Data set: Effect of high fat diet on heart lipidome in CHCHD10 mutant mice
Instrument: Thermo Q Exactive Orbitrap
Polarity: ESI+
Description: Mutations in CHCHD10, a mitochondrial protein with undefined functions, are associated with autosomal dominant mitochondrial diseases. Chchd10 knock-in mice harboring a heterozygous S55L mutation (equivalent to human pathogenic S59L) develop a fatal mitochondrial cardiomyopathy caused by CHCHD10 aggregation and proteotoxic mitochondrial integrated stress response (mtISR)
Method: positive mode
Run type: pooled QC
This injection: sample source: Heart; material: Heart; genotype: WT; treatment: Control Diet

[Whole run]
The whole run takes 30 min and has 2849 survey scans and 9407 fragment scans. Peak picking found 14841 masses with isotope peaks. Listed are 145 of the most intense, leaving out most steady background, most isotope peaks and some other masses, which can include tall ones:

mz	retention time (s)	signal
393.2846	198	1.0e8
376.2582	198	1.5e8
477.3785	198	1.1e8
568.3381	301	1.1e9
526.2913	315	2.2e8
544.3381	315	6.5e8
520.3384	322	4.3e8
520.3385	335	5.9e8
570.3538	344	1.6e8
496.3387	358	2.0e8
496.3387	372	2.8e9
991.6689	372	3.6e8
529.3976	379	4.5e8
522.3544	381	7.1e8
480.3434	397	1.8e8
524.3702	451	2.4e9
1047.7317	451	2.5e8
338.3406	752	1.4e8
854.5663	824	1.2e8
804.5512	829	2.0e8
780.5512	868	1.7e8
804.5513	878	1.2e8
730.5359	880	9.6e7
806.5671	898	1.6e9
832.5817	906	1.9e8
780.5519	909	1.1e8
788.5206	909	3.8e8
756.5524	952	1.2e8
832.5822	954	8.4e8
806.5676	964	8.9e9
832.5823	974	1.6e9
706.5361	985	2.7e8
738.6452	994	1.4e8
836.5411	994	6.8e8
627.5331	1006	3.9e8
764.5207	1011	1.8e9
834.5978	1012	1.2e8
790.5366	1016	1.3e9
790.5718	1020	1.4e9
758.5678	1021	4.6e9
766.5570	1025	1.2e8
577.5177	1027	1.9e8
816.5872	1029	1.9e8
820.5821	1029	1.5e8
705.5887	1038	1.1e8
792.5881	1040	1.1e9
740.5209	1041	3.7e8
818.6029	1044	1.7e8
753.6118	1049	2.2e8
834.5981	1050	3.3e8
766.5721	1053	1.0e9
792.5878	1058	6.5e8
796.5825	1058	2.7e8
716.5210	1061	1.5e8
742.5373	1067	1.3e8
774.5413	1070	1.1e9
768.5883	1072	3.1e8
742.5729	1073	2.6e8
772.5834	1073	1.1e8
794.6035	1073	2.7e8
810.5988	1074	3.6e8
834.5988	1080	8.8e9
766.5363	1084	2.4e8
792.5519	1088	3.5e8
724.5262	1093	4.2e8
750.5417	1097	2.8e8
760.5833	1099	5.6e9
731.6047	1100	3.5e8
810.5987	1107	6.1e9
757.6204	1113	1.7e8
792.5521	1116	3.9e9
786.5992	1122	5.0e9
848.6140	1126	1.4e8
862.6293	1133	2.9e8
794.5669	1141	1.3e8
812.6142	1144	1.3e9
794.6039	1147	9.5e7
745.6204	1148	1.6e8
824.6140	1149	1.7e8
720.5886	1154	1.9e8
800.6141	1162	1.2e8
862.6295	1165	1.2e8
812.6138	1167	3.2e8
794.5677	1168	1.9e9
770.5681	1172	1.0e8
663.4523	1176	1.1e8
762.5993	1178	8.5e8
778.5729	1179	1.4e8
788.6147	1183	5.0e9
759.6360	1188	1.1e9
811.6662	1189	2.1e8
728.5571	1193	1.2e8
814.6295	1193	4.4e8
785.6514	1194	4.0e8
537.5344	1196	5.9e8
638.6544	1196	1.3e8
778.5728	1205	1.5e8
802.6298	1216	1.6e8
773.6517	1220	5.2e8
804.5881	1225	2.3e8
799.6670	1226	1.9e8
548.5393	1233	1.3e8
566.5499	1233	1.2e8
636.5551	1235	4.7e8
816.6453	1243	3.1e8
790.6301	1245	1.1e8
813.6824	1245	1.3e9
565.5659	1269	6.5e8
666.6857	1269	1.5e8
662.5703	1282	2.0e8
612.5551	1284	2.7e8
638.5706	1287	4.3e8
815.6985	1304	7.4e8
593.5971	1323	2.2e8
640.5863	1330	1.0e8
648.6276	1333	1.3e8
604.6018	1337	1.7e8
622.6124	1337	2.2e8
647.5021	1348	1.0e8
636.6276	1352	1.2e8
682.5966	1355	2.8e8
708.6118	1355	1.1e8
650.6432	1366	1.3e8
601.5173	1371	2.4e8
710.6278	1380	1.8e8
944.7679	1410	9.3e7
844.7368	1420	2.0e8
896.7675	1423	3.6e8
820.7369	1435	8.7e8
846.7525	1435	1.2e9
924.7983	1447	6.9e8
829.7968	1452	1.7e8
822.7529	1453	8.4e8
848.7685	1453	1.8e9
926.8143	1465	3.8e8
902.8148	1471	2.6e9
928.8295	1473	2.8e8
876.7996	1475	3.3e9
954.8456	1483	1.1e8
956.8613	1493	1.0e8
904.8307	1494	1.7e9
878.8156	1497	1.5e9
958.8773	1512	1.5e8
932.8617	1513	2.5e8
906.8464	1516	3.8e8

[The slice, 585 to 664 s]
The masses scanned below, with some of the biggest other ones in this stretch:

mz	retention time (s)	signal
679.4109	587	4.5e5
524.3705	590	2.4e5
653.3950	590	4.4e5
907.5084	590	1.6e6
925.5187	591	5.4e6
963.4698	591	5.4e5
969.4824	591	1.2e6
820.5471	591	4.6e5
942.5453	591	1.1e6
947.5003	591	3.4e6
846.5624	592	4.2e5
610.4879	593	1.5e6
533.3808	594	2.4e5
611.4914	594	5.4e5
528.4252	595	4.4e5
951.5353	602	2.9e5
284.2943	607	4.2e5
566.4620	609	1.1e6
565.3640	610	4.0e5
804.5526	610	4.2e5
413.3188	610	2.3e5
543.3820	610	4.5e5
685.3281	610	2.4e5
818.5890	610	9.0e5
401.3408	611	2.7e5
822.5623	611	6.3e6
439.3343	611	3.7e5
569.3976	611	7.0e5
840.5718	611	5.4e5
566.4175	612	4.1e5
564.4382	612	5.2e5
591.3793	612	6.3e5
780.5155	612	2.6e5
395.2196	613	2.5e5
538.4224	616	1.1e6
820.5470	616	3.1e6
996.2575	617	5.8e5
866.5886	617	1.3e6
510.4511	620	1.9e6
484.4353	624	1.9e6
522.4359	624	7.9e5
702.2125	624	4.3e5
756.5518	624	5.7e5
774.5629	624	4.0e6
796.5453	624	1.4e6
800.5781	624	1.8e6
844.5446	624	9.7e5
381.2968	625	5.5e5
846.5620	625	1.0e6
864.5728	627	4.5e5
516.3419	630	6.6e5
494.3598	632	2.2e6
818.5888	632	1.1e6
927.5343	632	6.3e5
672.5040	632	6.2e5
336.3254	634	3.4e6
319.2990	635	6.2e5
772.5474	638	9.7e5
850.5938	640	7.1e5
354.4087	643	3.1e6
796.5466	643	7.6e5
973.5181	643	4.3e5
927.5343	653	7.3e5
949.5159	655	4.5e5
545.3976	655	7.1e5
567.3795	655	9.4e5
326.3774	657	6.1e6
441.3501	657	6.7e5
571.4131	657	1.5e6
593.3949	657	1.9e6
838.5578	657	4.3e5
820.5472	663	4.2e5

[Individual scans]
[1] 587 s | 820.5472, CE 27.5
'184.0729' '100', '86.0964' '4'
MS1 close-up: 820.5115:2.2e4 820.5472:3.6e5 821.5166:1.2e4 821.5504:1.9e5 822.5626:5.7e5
Probably PC 38:7;O, C46H78NO9P, as [M+H]+.
Fragment ions:
- m/z 86.0964 C5H12N+

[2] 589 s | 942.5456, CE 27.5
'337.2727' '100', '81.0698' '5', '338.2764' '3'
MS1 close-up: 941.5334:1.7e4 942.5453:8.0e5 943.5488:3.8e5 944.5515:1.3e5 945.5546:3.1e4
Tentatively CCCCCC=CCC=CCCCCCCCC(=O)OCC(O)COP(=O)(O)OCC(O)COP(=O)(O)OCC(O)COC(=O)CCCCCCCC=CCC=CCCCCC or a related isomer (C45H82O15P2, [M+NH4]+). Class: Glycerophospholipids. This ion alone may not settle the call.
Fragment ions:
- m/z 337.2727 C21H37O3+
- m/z 81.0698 C6H9+

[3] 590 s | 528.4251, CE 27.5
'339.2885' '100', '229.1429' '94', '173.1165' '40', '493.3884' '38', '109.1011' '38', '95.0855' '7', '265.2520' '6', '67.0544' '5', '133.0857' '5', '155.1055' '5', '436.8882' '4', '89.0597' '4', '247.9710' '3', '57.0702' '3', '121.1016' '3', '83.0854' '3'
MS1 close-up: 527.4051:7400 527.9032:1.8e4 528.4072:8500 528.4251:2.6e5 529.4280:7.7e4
Ion formula C30H58NO6+; adduct and structure open.
Fragment ions:
- m/z 493.3884 C30H53O5+ (H2O + NH3 lost)
- m/z 339.2885 C21H39O3+ (C9H19NO3 lost)
- m/z 265.2520 C18H33O+
- m/z 229.1429 C12H21O4+
- m/z 173.1165 C9H17O3+
- m/z 155.1055 C9H15O2+
- m/z 109.1011 C8H13+
- m/z 95.0855 C7H11+
- m/z 67.0544 C5H7+

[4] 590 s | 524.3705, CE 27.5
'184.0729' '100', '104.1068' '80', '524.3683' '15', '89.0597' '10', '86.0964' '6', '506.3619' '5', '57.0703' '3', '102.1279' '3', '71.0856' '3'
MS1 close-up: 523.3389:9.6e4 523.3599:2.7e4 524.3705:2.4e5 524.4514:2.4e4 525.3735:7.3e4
lysophosphatidylcholine; LPC 18:0; C26H54NO7P; [M+H]+.
Fragment ions:
- m/z 524.3683 C26H55NO7P+ precursor
- m/z 104.1068 C5H14NO+
- m/z 86.0964 C5H12N+

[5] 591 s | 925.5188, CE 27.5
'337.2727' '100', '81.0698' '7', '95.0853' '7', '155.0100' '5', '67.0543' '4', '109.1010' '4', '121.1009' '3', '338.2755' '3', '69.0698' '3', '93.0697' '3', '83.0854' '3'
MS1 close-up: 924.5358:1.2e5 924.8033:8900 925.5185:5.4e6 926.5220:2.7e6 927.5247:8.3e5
Appears at about the same time as scan 2, and together they fit one molecule, C45H82O15P2, as [M+NH4]+ there and [M+H]+ here. Tentatively CCCCCC=CCC=CCCCCCCCC(=O)OCC(O)COP(=O)(O)OCC(O)COP(=O)(O)OCC(O)COC(=O)CCCCCCCC=CCC=CCCCCC or a related isomer (C45H82O15P2, [M+H]+).
Fragment ions:
- m/z 337.2727 C21H37O3+
- m/z 155.0100 C3H8O5P+
- m/z 95.0853 C7H11+
- m/z 81.0698 C6H9+
- m/z 67.0543 C5H7+

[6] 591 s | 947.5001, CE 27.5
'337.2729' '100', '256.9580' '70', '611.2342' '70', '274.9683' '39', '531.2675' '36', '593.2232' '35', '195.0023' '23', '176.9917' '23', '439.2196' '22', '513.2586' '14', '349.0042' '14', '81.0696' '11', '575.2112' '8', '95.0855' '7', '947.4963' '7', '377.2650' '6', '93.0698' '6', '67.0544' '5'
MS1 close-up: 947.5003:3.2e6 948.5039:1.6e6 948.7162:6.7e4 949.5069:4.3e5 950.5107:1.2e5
Comes out with scan 2, and the two masses fit one molecule, C45H82O15P2, as [M+NH4]+ there and [M+Na]+ here. Tentatively CCCCCC=CCC=CCCCCCCCC(=O)OCC(O)COP(=O)(O)OCC(O)COP(=O)(O)OCC(O)COC(=O)CCCCCCCC=CCC=CCCCCC or a related isomer (C45H82O15P2, [M+Na]+). Class: Glycerophospholipids.
Fragment ions:
- m/z 947.4963 C45H82NaO15P2+ precursor
- m/z 611.2342 C24H46NaO12P2+
- m/z 593.2232 C24H44NaO11P2+
- m/z 531.2675 C24H45NaO9P+
- m/z 377.2650 C21H38NaO4+
- m/z 337.2729 C21H37O3+
- m/z 274.9683 C3H10NaO9P2+
- m/z 256.9580 C3H8NaO8P2+
- m/z 195.0023 C3H9NaO6P+
- m/z 176.9917 C3H7NaO5P+
- m/z 95.0855 C7H11+
- m/z 93.0698 C7H9+
- m/z 81.0696 C6H9+
- m/z 67.0544 C5H7+

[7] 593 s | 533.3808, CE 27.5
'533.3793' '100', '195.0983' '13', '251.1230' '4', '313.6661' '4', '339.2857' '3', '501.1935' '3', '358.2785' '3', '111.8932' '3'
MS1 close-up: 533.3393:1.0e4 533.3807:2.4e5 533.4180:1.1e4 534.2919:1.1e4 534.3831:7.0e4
Tentative composition C30H54NaO6+.
Fragment ions:
- m/z 533.3793 C30H54NaO6+ precursor
- m/z 339.2857 C19H40NaO3+ (C11H14O3 lost)
- m/z 195.0983 C9H16NaO3+

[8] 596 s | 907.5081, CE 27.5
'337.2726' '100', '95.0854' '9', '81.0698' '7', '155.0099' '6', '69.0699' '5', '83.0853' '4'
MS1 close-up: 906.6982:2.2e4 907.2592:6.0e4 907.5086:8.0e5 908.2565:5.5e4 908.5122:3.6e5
Tentative composition C45H81O14P2+. This ion alone may not settle the call.
Fragment ions:
- m/z 337.2726 C21H37O3+
- m/z 155.0099 C3H8O5P+
- m/z 95.0854 C7H11+
- m/z 83.0853 C6H11+
- m/z 81.0698 C6H9+
- m/z 69.0699 C5H9+

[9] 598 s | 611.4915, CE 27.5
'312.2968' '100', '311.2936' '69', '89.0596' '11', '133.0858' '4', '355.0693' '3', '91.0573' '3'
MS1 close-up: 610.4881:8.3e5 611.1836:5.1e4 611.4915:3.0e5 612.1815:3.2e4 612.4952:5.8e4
Tentative composition C32H68NO9+. The selected precursor is its M+1 isotope peak.

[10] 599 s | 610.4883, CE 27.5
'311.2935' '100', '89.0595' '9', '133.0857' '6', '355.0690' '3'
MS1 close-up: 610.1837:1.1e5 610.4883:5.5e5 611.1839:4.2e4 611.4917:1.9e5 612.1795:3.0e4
Ion C32H68NO9+, likely [M+NH4]+ of C32H64O9; structure open.
Fragment ions:
- m/z 311.2935 C20H39O2+
Structure candidates for C32H64O9 [M+NH4]+, most likely first:
- 0.46 CCCCCCCCCCCCCCCCCC(=O)OCCOCCOCCOCCOCCOCCOCCO
- 0.54 none of these

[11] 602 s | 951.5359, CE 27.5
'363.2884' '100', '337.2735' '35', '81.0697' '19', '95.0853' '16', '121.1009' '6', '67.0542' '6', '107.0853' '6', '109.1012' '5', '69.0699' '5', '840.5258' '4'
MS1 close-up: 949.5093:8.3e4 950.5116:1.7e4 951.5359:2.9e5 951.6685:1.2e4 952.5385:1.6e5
Small ions: 121.1009 C9H13+, 109.1012 C8H13+, 107.0853 C8H11+, 95.0853 C7H11+, 81.0697 C6H9+, 67.0542 C5H7+.

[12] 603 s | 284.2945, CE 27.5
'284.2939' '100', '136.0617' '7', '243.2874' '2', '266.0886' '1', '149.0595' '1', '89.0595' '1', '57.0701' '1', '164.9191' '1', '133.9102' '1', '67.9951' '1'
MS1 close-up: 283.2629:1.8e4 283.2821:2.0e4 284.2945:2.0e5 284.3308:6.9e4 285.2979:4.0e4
Tentative composition C18H38NO+.

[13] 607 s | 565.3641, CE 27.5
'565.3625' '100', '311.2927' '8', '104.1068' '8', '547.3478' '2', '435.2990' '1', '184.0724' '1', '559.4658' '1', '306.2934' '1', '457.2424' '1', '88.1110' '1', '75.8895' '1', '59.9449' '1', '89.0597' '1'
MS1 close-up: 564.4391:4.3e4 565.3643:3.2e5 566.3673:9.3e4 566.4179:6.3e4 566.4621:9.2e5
Ion formula C29H54N2NaO5S+; adduct and structure open. This ion alone may not settle the call.

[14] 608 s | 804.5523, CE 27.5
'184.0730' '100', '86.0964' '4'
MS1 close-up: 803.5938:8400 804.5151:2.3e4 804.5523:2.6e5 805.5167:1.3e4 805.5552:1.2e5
[M+H]+ of PC 38:7, C46H78NO8P (rule-based lipid annotation). Only the total of carbons and double bonds is known.

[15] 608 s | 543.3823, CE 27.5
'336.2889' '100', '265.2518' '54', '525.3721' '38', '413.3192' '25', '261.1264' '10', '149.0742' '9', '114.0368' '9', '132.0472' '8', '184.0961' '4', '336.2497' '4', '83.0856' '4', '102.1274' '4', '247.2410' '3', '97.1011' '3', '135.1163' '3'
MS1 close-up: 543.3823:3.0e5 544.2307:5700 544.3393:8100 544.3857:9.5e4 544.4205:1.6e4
Ion C29H55N2O5S+, likely [M+H]+ of C29H54N2O5S; structure open.
Fragment ions:
- m/z 525.3721 C29H53N2O4S+ (H2O lost)
- m/z 413.3192 C23H45N2O2S+ (C6H10O3 lost)
- m/z 336.2889 C21H38NO2+
- m/z 265.2518 C18H33O+
- m/z 184.0961 C9H14NO3+
- m/z 149.0742 C5H13N2OS+
- m/z 132.0472 C5H10NOS+
- m/z 114.0368 C5H8NS+
Structure candidates for C29H54N2O5S [M+H]+, most likely first:
- 0.17 CCCCCCCCC=CCCCCCCCC(=O)SCCNC(=O)CCNC(=O)C(O)C(C)(C)CO (in silico)
- 0.83 none of these

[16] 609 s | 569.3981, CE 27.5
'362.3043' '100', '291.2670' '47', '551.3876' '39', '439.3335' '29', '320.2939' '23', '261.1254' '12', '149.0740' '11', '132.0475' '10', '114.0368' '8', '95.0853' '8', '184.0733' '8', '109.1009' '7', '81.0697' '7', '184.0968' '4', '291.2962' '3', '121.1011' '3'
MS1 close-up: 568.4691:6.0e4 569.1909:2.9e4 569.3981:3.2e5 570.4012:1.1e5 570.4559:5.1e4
Precursor loses H2O to 551.3876. Small ions: 109.1009 C8H13+, 95.0853 C7H11+, 81.0697 C6H9+. Candidate ion formulas, none certain: C31H57N2O5S+ 0.11.

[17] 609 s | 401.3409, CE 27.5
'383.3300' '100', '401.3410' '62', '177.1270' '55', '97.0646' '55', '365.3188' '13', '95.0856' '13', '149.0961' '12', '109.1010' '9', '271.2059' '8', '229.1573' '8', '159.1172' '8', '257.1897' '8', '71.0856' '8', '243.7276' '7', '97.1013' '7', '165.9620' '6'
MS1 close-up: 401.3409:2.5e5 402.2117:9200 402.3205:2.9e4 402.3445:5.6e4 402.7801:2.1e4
Ion C27H45O2+, likely [M+H]+ of C27H44O2; structure open.
Fragment ions:
- m/z 401.3410 C27H45O2+ precursor
- m/z 383.3300 C27H43O+ (H2O lost)
- m/z 365.3188 C27H41+ (2 H2O lost)
- m/z 271.2059 C19H27O+ (C8H18O lost)
- m/z 257.1897 C18H25O+ (C9H20O lost)
- m/z 177.1270 C12H17O+
- m/z 159.1172 C12H15+
- m/z 149.0961 C10H13O+
- m/z 109.1010 C8H13+
- m/z 97.1013 C7H13+
- m/z 97.0646 C6H9O+
- m/z 95.0856 C7H11+
- m/z 71.0856 C5H11+

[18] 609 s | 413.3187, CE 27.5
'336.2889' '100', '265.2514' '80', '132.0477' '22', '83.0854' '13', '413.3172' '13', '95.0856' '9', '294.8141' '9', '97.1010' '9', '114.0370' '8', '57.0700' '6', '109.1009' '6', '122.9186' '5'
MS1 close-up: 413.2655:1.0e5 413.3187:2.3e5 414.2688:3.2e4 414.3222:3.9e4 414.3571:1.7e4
Appears at about the same time as scan 15, which has this ion among its fragments, so it may be a piece formed before the scan. Without that clue: Small ions: 109.1009 C8H13+, 97.1010 C7H13+, 95.0856 C7H11+, 83.0854 C6H11+, 57.0700 C4H9+. Candidate ion formulas, none certain: C23H45N2O2S+ 0.36.

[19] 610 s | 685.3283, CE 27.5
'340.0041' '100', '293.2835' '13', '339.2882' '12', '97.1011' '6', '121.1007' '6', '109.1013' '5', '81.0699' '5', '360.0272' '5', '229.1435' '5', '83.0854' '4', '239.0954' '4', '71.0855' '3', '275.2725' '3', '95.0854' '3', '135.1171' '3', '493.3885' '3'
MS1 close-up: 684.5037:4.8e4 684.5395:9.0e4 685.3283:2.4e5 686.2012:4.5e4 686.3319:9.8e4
Small ions: 121.1007 C9H13+, 109.1013 C8H13+, 97.1011 C7H13+, 81.0699 C6H9+.

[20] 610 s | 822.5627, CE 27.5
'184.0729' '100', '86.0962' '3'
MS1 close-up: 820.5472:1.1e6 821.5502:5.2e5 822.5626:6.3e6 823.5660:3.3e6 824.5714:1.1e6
Probably PC 38:6;O, C46H80NO9P, as [M+H]+.

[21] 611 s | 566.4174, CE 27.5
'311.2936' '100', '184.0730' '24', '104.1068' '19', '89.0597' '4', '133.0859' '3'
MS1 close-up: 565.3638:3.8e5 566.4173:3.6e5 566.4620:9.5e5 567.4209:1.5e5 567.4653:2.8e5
A weak lead: LPC 21:0, C29H60NO7P, [M+H]+. The spectrum may be mixed.
Fragment ions:
- m/z 311.2936 C20H39O2+
- m/z 104.1068 C5H14NO+

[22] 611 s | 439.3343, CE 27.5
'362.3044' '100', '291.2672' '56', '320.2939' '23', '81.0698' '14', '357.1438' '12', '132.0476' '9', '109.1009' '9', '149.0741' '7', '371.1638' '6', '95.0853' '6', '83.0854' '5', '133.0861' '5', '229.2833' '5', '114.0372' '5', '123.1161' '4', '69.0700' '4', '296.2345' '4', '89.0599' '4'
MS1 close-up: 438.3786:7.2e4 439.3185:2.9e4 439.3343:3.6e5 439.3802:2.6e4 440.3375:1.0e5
Small ions: 133.0861 C6H13O3+, 109.1009 C8H13+, 95.0853 C7H11+, 83.0854 C6H11+, 81.0698 C6H9+. Candidate ion formulas, none certain: C25H47N2O2S+ 0.17.

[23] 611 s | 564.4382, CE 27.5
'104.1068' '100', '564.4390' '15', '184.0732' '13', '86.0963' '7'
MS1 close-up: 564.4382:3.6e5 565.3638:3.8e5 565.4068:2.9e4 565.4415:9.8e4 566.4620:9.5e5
Ion C30H63NO6P+, likely [M+H]+ of C30H62NO6P; structure open.
Fragment ions:
- m/z 564.4390 C30H63NO6P+ precursor
- m/z 104.1068 C5H14NO+
- m/z 86.0963 C5H12N+

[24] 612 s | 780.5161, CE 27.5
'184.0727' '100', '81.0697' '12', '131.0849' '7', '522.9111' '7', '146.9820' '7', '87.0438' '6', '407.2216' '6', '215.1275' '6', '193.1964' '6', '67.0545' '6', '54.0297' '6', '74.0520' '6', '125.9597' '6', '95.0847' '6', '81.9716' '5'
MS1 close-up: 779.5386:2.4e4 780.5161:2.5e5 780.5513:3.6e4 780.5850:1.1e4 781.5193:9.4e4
Probably PS O-37:6, C43H74NO9P, as [M+H]+.
Fragment ions:
- m/z 407.2216 C26H31O4+
- m/z 215.1275 C11H19O4+
- m/z 131.0849 C10H11+
- m/z 95.0847 C7H11+
- m/z 87.0438 C4H7O2+
- m/z 81.0697 C6H9+
- m/z 67.0545 C5H7+

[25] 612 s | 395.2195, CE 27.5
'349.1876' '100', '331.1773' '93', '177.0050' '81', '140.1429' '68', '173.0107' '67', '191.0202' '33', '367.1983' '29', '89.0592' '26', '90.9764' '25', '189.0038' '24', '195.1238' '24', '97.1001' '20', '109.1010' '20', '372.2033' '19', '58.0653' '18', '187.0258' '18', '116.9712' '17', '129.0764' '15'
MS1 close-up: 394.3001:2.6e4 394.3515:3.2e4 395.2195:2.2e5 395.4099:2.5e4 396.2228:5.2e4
Small ions: 140.1429 C9H18N+, 109.1010 C8H13+, 89.0592 C4H9O2+, 58.0653 C3H8N+.

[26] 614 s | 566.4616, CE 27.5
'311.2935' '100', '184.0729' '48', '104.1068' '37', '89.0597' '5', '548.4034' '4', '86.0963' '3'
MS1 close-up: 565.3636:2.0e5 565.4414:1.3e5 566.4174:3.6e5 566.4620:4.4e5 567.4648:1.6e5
Small ions: 104.1068 C5H14NO+, 89.0597 C4H9O2+. The spectrum may be mixed.

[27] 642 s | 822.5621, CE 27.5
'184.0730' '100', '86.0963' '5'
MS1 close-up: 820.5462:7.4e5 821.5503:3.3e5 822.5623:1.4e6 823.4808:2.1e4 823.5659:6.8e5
Probably PC 38:6;O, C46H80NO9P, as [M+H]+.
Fragment ions:
- m/z 86.0963 C5H12N+

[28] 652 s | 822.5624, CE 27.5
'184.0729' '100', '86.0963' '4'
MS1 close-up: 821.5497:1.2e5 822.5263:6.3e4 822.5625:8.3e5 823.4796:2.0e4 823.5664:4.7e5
Tentative composition C44H82NNaO9P+. This ion alone may not settle the call.

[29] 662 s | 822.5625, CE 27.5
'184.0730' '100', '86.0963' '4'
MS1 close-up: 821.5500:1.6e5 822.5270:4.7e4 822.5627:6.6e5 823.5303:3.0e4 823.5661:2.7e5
Probably PC 38:6;O, C46H80NO9P, as [M+H]+.

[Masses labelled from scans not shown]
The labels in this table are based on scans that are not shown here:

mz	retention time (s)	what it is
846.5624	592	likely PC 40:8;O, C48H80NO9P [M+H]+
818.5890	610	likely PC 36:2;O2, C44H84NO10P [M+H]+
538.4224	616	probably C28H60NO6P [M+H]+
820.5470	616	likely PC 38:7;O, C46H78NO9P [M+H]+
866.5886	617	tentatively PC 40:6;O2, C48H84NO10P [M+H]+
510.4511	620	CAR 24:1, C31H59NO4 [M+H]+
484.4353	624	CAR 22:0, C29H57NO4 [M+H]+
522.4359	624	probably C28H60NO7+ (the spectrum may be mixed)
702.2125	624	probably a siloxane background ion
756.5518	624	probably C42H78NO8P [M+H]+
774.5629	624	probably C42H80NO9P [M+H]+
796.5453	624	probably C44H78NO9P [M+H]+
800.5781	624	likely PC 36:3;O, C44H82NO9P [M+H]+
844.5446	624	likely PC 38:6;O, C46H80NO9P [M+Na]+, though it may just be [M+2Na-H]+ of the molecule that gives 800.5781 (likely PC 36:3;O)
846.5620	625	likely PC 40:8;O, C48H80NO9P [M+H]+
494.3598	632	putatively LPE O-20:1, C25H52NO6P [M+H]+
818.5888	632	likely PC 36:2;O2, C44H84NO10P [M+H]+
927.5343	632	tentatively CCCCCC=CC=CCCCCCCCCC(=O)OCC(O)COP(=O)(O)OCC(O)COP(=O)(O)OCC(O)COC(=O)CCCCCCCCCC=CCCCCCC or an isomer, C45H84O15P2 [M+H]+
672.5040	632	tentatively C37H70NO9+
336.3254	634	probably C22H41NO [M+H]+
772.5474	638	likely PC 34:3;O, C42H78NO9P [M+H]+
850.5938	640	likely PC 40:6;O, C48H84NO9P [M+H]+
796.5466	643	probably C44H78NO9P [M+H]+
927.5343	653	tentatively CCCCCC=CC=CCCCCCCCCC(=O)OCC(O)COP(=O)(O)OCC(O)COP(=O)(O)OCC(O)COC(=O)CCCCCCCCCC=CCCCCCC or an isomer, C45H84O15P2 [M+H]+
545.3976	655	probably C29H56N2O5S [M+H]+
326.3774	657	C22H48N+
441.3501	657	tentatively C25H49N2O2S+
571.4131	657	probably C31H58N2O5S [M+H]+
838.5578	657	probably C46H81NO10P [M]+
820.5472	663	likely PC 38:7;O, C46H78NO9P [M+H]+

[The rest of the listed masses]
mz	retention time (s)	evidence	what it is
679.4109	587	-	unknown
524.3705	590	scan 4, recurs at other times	LPC 18:0, C26H54NO7P [M+H]+ (perhaps background, or a peak's tail)
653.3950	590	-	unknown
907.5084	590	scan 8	tentatively C45H81O14P2+
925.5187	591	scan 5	tentatively CCCCCC=CCC=CCCCCCCCC(=O)OCC(O)COP(=O)(O)OCC(O)COP(=O)(O)OCC(O)COC(=O)CCCCCCCC=CCC=CCCCCC or an isomer, C45H82O15P2 [M+H]+
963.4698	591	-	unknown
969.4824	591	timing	probably [M+2Na-H]+ of the molecule that gives 925.5187 (C45H82O15P2)
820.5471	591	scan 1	likely PC 38:7;O, C46H78NO9P [M+H]+
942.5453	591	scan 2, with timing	probably [M+NH4]+ of the molecule that gives 925.5187 (C45H82O15P2)
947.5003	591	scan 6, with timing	probably [M+Na]+ of the molecule that gives 925.5187 (C45H82O15P2)
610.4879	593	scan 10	probably C32H64O9 [M+NH4]+
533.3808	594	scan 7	tentatively C30H54NaO6+
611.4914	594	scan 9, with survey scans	probably an isotope peak of 610.4879
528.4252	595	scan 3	C30H58NO6+
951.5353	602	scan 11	unknown
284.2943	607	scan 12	tentatively C18H38NO+
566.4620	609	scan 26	unknown
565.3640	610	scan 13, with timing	probably [M+Na]+ of the molecule that gives 543.3820 (C29H54N2O5S)
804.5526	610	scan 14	PC 38:7, C46H78NO8P [M+H]+
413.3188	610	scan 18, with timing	probably an in-source fragment of the molecule that gives 543.3820 (C29H54N2O5S)
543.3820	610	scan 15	probably C29H54N2O5S [M+H]+
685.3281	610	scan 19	unknown
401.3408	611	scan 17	probably C27H44O2 [M+H]+
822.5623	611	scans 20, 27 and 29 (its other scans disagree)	likely PC 38:6;O, C46H80NO9P [M+H]+
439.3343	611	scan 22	unknown
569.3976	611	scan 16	unknown
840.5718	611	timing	probably [M+Na]+ of the molecule that gives 818.5890 (likely PC 36:2;O2)
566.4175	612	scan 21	tentatively LPC 21:0, C29H60NO7P [M+H]+ (the spectrum may be mixed)
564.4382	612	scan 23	probably C30H62NO6P [M+H]+
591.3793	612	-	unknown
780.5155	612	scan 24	likely PS O-37:6, C43H74NO9P [M+H]+
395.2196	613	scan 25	unknown
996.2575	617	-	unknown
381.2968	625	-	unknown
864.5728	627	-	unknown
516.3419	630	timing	probably [M+Na]+ of the molecule that gives 494.3598 (putatively LPE O-20:1)
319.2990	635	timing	probably [M+H-NH3]+ of the molecule that gives 336.3254 (C22H41NO)
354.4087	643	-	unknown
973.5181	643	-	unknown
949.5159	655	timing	probably [M+Na]+ of the molecule that gives 927.5343 (C45H84O15P2)
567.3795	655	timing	probably [M+Na]+ of the molecule that gives 545.3976 (C29H56N2O5S)
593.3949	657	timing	probably [M+Na]+ of the molecule that gives 571.4131 (C31H58N2O5S)

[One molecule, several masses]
- At 591 s, 4 masses probably come from one molecule, tentatively CCCCCC=CCC=CCCCCCCCC(=O)OCC(O)COP(=O)(O)OCC(O)COP(=O)(O)OCC(O)COC(=O)CCCCCCCC=CCC=CCCCCC or an isomer (C45H82O15P2): 925.5187 [M+H]+, 947.5003 [M+Na]+, 942.5453 [M+NH4]+ and 969.4824 [M+2Na-H]+.
- At 610 s, 2 masses probably come from one molecule, likely PC 36:2;O2 (C44H84NO10P): 818.5890 [M+H]+ and 840.5718 [M+Na]+.
- At 610 s, 3 masses probably come from one molecule, C29H54N2O5S: 543.3820 [M+H]+, 565.3640 [M+Na]+ and 413.3188 fragment.
- At 632 s, 2 masses probably come from one molecule, putatively LPE O-20:1 (C25H52NO6P): 494.3598 [M+H]+ and 516.3419 [M+Na]+.
- At 634 s, 2 masses probably come from one molecule, C22H41NO: 336.3254 [M+H]+ and 319.2990 [M+H-NH3]+.
- At 653 s, 2 masses probably come from one molecule, tentatively CCCCCC=CC=CCCCCCCCCC(=O)OCC(O)COP(=O)(O)OCC(O)COP(=O)(O)OCC(O)COC(=O)CCCCCCCCCC=CCCCCCC or an isomer (C45H84O15P2): 927.5343 [M+H]+ and 949.5159 [M+Na]+.
- At 655 s, 2 masses probably come from one molecule, C29H56N2O5S: 545.3976 [M+H]+ and 567.3795 [M+Na]+.
- At 657 s, 2 masses probably come from one molecule, C31H58N2O5S: 571.4131 [M+H]+ and 593.3949 [M+Na]+.